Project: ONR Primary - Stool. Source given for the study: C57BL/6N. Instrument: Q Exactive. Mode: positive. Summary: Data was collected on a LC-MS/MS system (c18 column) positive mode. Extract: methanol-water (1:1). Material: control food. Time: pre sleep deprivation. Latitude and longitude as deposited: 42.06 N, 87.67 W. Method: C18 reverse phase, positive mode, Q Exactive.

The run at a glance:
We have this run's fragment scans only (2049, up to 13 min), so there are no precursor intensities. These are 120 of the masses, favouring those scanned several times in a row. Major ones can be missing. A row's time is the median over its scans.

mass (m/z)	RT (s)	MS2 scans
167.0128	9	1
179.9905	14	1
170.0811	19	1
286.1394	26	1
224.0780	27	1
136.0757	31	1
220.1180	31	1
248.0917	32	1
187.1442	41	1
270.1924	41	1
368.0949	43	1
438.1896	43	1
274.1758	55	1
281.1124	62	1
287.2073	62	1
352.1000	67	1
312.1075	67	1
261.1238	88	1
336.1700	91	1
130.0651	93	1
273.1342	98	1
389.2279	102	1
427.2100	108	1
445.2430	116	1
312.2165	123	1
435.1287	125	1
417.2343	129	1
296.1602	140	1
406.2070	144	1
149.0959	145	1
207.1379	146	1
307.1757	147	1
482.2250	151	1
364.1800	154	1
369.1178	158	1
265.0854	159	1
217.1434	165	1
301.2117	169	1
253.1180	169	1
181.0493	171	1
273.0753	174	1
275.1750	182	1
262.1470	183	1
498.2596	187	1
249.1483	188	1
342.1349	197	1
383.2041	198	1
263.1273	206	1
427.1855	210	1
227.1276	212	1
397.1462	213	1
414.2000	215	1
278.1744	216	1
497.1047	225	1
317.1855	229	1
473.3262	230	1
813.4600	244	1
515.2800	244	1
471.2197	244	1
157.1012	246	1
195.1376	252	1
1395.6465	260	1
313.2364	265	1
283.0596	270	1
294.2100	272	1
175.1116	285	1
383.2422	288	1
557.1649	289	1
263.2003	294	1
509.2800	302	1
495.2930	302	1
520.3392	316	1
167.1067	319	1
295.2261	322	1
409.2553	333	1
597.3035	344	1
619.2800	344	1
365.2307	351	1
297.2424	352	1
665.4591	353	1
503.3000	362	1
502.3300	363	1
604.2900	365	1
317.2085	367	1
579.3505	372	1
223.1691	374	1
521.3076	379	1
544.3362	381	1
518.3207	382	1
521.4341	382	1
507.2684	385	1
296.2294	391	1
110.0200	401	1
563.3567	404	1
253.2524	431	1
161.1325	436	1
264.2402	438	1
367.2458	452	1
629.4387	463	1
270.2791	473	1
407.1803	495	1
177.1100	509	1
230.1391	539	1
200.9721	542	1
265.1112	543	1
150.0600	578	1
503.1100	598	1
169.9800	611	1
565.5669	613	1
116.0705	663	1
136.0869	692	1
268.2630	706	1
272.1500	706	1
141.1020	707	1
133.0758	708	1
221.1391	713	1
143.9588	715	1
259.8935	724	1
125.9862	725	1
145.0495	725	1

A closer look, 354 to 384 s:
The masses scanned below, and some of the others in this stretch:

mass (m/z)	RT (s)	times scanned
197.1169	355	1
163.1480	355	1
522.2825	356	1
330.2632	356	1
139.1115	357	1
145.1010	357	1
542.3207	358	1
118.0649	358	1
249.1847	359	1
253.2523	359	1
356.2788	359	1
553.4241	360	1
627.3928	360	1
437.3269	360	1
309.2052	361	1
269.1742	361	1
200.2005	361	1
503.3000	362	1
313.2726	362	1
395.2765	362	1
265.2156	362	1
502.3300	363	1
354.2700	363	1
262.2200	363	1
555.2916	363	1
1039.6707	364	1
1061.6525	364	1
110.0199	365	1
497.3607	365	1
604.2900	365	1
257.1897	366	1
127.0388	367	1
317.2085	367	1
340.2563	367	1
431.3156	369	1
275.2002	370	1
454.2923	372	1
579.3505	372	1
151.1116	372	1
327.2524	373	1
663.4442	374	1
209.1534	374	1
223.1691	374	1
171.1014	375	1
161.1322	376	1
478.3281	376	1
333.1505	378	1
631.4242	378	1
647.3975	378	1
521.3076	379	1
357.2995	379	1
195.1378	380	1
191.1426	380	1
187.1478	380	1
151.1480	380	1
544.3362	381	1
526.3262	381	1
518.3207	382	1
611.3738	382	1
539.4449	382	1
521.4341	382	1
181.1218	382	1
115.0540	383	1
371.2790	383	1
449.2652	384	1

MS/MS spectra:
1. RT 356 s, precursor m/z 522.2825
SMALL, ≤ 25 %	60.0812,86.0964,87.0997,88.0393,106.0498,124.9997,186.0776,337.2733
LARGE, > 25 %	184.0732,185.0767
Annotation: Probably LPS 18:2, C24H44NO9P, as [M+H]+. A better scan would help confirm this. Confidence 0.77.
Assigned peaks: 86.0964 C5H12N+; 88.0393 C3H6NO2+; 124.9997 C2H6O4P+; 184.0732 C5H15NO4P+; 337.2733 C21H37O3+

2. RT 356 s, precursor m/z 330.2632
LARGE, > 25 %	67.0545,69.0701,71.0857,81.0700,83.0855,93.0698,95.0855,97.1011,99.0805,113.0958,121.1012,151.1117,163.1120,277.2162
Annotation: [M+NH4]+ of C18H32O4; a weak lead is CCCCCC1OC1CC1OC1CCCCCCCC(=O)O or something close to it. Confidence 0.51.
Assigned peaks: 67.0545 C5H7+; 69.0701 C5H9+; 71.0857 C5H11+; 81.0700 C6H9+; 83.0855 C6H11+; 93.0698 C7H9+; 95.0855 C7H11+; 97.1011 C7H13+; 99.0805 C6H11O+; 113.0958 C7H13O+; 121.1012 C9H13+; 151.1117 C10H15O+; 163.1120 C11H15O+; 277.2162 C18H29O2+
Ranked candidates for C18H32O4 [M+NH4]+: CCCCCC1OC1CC1OC1CCCCCCCC(=O)O, p=41%; other, p=59%

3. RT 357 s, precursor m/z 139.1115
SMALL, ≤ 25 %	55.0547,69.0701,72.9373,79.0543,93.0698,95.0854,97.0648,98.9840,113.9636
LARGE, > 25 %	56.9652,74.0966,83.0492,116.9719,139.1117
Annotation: Ion C9H15O+, likely [M+H]+ of C9H14O; structure open. Some main peaks are unassigned, so the spectrum may be mixed.

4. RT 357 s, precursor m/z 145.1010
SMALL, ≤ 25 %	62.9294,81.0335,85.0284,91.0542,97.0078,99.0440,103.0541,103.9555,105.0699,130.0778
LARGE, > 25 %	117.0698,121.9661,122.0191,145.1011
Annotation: Best ion formula, uncertain: C11H13+. Possibly formed in the source. Some main peaks are unassigned, so the spectrum may be mixed.

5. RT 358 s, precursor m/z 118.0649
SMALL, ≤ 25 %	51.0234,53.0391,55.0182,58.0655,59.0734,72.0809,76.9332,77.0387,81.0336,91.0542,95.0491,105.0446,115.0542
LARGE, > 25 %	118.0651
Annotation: Best ion formula, uncertain: C8H8N+.

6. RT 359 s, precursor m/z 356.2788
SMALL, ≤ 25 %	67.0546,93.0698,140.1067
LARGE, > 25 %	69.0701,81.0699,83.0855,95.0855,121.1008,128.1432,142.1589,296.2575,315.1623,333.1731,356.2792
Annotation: Composition C20H38NO4+; not identified further. Confidence 0.98.
Assigned peaks: 67.0546 C5H7+; 69.0701 C5H9+; 81.0699 C6H9+; 83.0855 C6H11+; 93.0698 C7H9+; 95.0855 C7H11+; 121.1008 C9H13+; 128.1432 C8H18N+; 140.1067 C8H14NO+; 142.1589 C9H20N+; 296.2575 C18H34NO2+; 356.2792 precursor

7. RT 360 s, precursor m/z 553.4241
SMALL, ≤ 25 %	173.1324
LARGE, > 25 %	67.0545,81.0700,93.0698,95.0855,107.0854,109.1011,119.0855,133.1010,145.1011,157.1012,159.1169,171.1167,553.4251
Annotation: Best ion formula, uncertain: C36H57O4+. Confidence 0.52.
Assigned peaks: 67.0545 C5H7+; 81.0700 C6H9+; 93.0698 C7H9+; 95.0855 C7H11+; 107.0854 C8H11+; 109.1011 C8H13+; 119.0855 C9H11+; 133.1010 C10H13+; 145.1011 C11H13+; 157.1012 C12H13+; 159.1169 C12H15+; 171.1167 C13H15+; 173.1324 C13H17+; 553.4251 precursor

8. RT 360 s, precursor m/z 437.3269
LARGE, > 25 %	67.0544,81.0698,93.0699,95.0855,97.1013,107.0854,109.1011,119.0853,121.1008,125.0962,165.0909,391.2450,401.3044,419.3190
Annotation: Small ions: 125.0962 C8H13O+, 121.1008 C9H13+, 119.0853 C9H11+, 109.1011 C8H13+, 107.0854 C8H11+, 97.1013 C7H13+, 95.0855 C7H11+, 93.0699 C7H9+, 81.0698 C6H9+, 67.0544 C5H7+. Formula: undetermined. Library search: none.

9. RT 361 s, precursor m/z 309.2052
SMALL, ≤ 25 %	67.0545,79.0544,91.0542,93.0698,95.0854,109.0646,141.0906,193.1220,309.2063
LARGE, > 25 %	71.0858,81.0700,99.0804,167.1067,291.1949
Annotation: Tentatively the lipid FA 18:4;O2 (C18H28O4, [M+H]+). Confidence 0.56.
Assigned peaks: 67.0545 C5H7+; 71.0858 C5H11+; 79.0544 C6H7+; 81.0700 C6H9+; 91.0542 C7H7+; 93.0698 C7H9+; 95.0854 C7H11+; 99.0804 C6H11O+; 109.0646 C7H9O+; 141.0906 C8H13O2+; 167.1067 C10H15O2+; 193.1220 C12H17O2+; 291.1949 C18H27O3+; 309.2063 precursor

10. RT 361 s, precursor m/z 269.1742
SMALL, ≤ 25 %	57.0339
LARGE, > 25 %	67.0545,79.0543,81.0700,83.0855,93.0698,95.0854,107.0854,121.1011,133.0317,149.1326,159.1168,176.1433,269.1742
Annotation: Composition C15H25O4+; not identified further. Confidence 1.00.
Assigned peaks: 57.0339 C3H5O+; 67.0545 C5H7+; 79.0543 C6H7+; 81.0700 C6H9+; 83.0855 C6H11+; 93.0698 C7H9+; 95.0854 C7H11+; 107.0854 C8H11+; 121.1011 C9H13+; 149.1326 C11H17+; 159.1168 C12H15+; 269.1742 precursor

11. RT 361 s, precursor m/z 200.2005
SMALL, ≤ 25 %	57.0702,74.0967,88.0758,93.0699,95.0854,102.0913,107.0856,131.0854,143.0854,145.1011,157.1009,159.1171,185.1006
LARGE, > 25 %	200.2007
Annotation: Ion C12H26NO+, likely [M+H]+ of C12H25NO; structure open. Confidence 0.90.
Assigned peaks: 57.0702 C4H9+; 74.0967 C4H12N+; 88.0758 C4H10NO+; 93.0699 C7H9+; 95.0854 C7H11+; 102.0913 C5H12NO+; 107.0856 C8H11+; 200.2007 precursor
Ranked candidates for C12H25NO [M+H]+: Dodecanamide, CCCCCCCCCCCC(N)=O, p=34%; other, p=66%

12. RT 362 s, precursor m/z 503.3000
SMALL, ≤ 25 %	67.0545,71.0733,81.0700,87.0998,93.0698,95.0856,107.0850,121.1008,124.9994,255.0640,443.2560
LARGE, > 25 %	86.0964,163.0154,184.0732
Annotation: Small ions: 95.0856 C7H11+, 93.0698 C7H9+, 86.0964 C5H12N+, 81.0700 C6H9+, 67.0545 C5H7+. Formula: undetermined. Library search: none.

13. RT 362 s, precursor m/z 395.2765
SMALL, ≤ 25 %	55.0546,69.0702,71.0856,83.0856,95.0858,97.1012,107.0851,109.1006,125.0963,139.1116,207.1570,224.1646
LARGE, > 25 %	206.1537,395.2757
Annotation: Best ion formula, uncertain: C21H40NaO5+. Another ion of the same compound would help confirm this.

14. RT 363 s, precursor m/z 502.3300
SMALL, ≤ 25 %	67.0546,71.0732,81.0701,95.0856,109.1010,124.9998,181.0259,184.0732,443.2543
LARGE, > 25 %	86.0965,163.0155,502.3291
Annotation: Ion C26H49NO6P+, likely [M+H]+ of C26H48NO6P; structure open. Confidence 0.73. Likely class: Glycerophospholipids.
Assigned peaks: 67.0546 C5H7+; 81.0701 C6H9+; 86.0965 C5H12N+; 95.0856 C7H11+; 124.9998 C2H6O4P+; 163.0155 C5H8O4P+; 181.0259 C5H10O5P+; 184.0732 C5H15NO4P+; 443.2543 C23H40O6P+; 502.3291 precursor

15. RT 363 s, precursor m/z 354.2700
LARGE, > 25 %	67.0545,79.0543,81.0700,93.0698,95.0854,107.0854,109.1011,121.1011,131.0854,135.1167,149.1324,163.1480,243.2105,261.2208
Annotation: Small ions: 149.1324 C11H17+, 135.1167 C10H15+, 131.0854 C10H11+, 121.1011 C9H13+, 109.1011 C8H13+, 107.0854 C8H11+, 95.0854 C7H11+, 93.0698 C7H9+, 81.0700 C6H9+, 79.0543 C6H7+, 67.0545 C5H7+. Formula: undetermined. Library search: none.

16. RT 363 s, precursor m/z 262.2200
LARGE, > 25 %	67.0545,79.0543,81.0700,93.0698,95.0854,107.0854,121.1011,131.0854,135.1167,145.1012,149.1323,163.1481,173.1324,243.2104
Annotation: Formula: undetermined. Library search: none.

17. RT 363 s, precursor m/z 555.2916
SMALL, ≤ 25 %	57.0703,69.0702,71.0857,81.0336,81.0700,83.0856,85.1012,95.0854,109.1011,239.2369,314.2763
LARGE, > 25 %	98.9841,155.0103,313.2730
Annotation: Probably LPI 16:0, C25H49O12P, as [M+H-H2O]+. Confidence 0.83.
Assigned peaks: 57.0703 C4H9+; 69.0702 C5H9+; 71.0857 C5H11+; 81.0336 C5H5O+; 81.0700 C6H9+; 83.0856 C6H11+; 85.1012 C6H13+; 95.0854 C7H11+; 98.9841 H4O4P+; 109.1011 C8H13+; 155.0103 C3H8O5P+; 239.2369 C16H31O+; 313.2730 C19H37O3+

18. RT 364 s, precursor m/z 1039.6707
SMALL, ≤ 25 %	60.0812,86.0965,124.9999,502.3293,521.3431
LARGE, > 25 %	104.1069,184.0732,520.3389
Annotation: Best ion formula, uncertain: C52H101N2O14P2+. Confidence 0.84. Likely class: Glycerophospholipids.
Assigned peaks: 60.0812 C3H10N+; 86.0965 C5H12N+; 104.1069 C5H14NO+; 124.9999 C2H6O4P+; 184.0732 C5H15NO4P+

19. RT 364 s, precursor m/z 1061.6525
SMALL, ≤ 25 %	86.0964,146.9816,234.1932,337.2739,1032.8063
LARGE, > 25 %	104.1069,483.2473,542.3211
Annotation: Composition C52H100N2NaO14P2+; not identified further. Confidence 0.91. Likely class: Glycerophospholipids.
Assigned peaks: 86.0964 C5H12N+; 104.1069 C5H14NO+; 146.9816 C2H5NaO4P+

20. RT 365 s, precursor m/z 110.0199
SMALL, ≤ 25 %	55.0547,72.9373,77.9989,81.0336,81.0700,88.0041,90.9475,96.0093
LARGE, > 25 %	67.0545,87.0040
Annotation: Formula: undetermined. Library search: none.

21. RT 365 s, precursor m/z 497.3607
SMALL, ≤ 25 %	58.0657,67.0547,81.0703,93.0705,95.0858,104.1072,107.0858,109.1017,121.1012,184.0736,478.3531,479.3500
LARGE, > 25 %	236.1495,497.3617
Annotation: Neutral losses: H2O to 479.3500. Small ions: 121.1012 C9H13+, 109.1017 C8H13+, 107.0858 C8H11+, 104.1072 C5H14NO+, 95.0858 C7H11+, 93.0705 C7H9+, 81.0703 C6H9+, 67.0547 C5H7+, 58.0657 C3H8N+. Often a marker: 104.1072 (choline); isomers are possible. Formula: undetermined. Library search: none.

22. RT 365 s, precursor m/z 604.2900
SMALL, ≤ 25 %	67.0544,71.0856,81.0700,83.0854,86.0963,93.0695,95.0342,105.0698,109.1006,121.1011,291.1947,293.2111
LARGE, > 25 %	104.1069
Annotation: Tentative formulas, best first: C35H42NO8+ 0.52. Top candidate: [M+H]+ of C35H41NO8. Assuming C35H42NO8+: fragment formulas: 293.2111 C18H29O3+, 291.1947 C18H27O3+, 121.1011 C9H13+, 109.1006 C8H13+, 105.0698 C8H9+, 104.1069 C5H14NO+, 95.0342 C2H7O4+, 93.0695 C7H9+, 86.0963 C5H12N+, 83.0854 C6H11+, 81.0700 C6H9+, 71.0856 C5H11+, 67.0544 C5H7+. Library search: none.

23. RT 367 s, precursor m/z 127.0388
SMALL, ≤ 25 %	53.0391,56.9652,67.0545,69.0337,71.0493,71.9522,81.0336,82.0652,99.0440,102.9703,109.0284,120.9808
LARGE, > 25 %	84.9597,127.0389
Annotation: Best ion formula, uncertain: C6H7O3+.

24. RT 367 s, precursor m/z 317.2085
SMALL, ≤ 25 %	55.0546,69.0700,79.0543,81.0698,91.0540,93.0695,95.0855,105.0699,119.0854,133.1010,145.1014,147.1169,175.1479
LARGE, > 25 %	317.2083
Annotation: Best ion formula, uncertain: C18H30NaO3+. A better scan would help confirm this. Confidence 0.65.
Assigned peaks: 55.0546 C4H7+; 69.0700 C5H9+; 79.0543 C6H7+; 81.0698 C6H9+; 91.0540 C7H7+; 93.0695 C7H9+; 95.0855 C7H11+; 105.0699 C8H9+; 119.0854 C9H11+; 133.1010 C10H13+; 145.1014 C11H13+; 147.1169 C11H15+; 175.1479 C13H19+; 317.2083 precursor

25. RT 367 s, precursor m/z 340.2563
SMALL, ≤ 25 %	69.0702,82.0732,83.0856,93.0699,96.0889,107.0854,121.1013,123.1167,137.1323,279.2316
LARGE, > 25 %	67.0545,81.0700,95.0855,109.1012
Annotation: Small ions: 137.1323 C10H17+, 123.1167 C9H15+, 121.1013 C9H13+, 109.1012 C8H13+, 107.0854 C8H11+, 95.0855 C7H11+, 93.0699 C7H9+, 83.0856 C6H11+, 81.0700 C6H9+, 69.0702 C5H9+, 67.0545 C5H7+. Formula: undetermined. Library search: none.

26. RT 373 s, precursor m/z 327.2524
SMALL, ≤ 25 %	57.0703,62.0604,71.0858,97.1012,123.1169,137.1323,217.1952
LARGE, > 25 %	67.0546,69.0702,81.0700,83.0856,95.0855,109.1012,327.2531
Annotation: Ion C19H35O4+, likely [M+H]+ of C19H34O4; structure open. Confidence 0.90.
Assigned peaks: 57.0703 C4H9+; 67.0546 C5H7+; 69.0702 C5H9+; 71.0858 C5H11+; 81.0700 C6H9+; 83.0856 C6H11+; 95.0855 C7H11+; 97.1012 C7H13+; 109.1012 C8H13+; 123.1169 C9H15+; 137.1323 C10H17+; 217.1952 C16H25+; 327.2531 precursor

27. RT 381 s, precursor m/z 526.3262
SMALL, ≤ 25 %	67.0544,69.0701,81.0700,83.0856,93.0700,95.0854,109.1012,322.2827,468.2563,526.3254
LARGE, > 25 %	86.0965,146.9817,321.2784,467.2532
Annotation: Ion C26H50NNaO6P+, likely [M+Na]+ of C26H50NO6P; structure open. Confidence 0.92.
Assigned peaks: 67.0544 C5H7+; 69.0701 C5H9+; 81.0700 C6H9+; 83.0856 C6H11+; 86.0965 C5H12N+; 95.0854 C7H11+; 109.1012 C8H13+; 146.9817 C2H5NaO4P+; 321.2784 C21H37O2+; 467.2532 C23H41NaO6P+; 526.3254 precursor
Ranked candidates for C26H50NO6P [M+Na]+: CCCCCC=CCC=CCCCCCCCC(=O)OCCCOP(=O)([O-])OCC[N+](C)(C)C (in silico), p=13%; CCCCCC=CCC=CCCCCCCCC1OCC(COP(=O)([O-])OCC[N+](C)(C)C)O1, p=11%; other, p=76%

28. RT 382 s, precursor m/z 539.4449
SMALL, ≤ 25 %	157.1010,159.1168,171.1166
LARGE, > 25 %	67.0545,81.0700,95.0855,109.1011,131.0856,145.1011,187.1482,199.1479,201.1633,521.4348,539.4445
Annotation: Best ion formula, uncertain: C36H59O3+. Confidence 0.78.
Assigned peaks: 67.0545 C5H7+; 81.0700 C6H9+; 95.0855 C7H11+; 109.1011 C8H13+; 131.0856 C10H11+; 145.1011 C11H13+; 157.1010 C12H13+; 159.1168 C12H15+; 171.1166 C13H15+; 187.1482 C14H19+; 199.1479 C15H19+; 201.1633 C15H21+; 521.4348 C36H57O2+; 539.4445 precursor

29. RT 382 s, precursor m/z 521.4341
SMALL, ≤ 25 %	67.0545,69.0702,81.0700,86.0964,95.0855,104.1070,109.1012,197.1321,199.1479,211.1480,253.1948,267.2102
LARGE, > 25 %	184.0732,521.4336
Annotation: Small ions: 109.1012 C8H13+, 104.1070 C5H14NO+, 95.0855 C7H11+, 86.0964 C5H12N+, 81.0700 C6H9+, 69.0702 C5H9+, 67.0545 C5H7+. Formula: undetermined. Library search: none.

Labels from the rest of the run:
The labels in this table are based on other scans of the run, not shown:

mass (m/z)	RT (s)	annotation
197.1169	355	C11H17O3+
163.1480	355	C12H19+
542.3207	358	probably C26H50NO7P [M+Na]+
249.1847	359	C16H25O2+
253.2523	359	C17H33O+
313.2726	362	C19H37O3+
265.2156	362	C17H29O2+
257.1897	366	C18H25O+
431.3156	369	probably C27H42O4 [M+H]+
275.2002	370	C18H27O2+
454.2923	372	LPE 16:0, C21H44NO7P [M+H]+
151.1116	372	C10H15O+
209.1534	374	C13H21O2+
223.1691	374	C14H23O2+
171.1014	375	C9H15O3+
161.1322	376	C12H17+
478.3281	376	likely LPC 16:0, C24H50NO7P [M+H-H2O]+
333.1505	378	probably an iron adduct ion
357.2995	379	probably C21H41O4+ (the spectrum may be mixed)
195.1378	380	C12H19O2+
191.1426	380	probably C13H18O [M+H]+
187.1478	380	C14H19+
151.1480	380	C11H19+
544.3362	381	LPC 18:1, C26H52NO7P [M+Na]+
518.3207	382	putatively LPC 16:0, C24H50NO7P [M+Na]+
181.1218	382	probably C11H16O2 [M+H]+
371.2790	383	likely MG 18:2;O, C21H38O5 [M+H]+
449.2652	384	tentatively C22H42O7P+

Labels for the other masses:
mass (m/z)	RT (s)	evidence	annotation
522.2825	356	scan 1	likely LPS 18:2, C24H44NO9P [M+H]+
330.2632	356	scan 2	tentatively CCCCCC1OC1CC1OC1CCCCCCCC(=O)O or an isomer, C18H32O4 [M+NH4]+
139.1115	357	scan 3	probably C9H14O [M+H]+ (the spectrum may be mixed)
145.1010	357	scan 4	tentatively C11H13+ (the spectrum may be mixed)
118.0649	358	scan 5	tentatively C8H8N+
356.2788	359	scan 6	C20H38NO4+
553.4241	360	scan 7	tentatively C36H57O4+
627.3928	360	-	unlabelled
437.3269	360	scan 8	unlabelled
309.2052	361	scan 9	tentatively FA 18:4;O2, C18H28O4 [M+H]+
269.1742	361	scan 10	C15H25O4+
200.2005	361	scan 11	probably C12H25NO [M+H]+
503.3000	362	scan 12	unlabelled
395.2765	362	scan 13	tentatively C21H40NaO5+
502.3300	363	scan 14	probably C26H48NO6P [M+H]+
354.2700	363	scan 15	unlabelled
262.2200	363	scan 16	unlabelled
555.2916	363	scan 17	likely LPI 16:0, C25H49O12P [M+H-H2O]+
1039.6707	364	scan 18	tentatively C52H101N2O14P2+
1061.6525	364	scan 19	C52H100N2NaO14P2+
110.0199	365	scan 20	unlabelled
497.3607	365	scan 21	unlabelled
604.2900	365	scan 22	unlabelled
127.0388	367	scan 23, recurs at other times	tentatively C6H7O3+ (perhaps background, or a peak's tail)
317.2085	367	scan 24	tentatively C18H30NaO3+
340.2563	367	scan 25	unlabelled
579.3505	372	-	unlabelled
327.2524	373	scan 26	probably C19H34O4 [M+H]+
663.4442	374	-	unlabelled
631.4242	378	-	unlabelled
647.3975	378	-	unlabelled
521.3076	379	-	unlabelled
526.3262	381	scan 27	probably C26H50NO6P [M+Na]+
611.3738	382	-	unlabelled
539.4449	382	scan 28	tentatively C36H59O3+
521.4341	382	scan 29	unlabelled
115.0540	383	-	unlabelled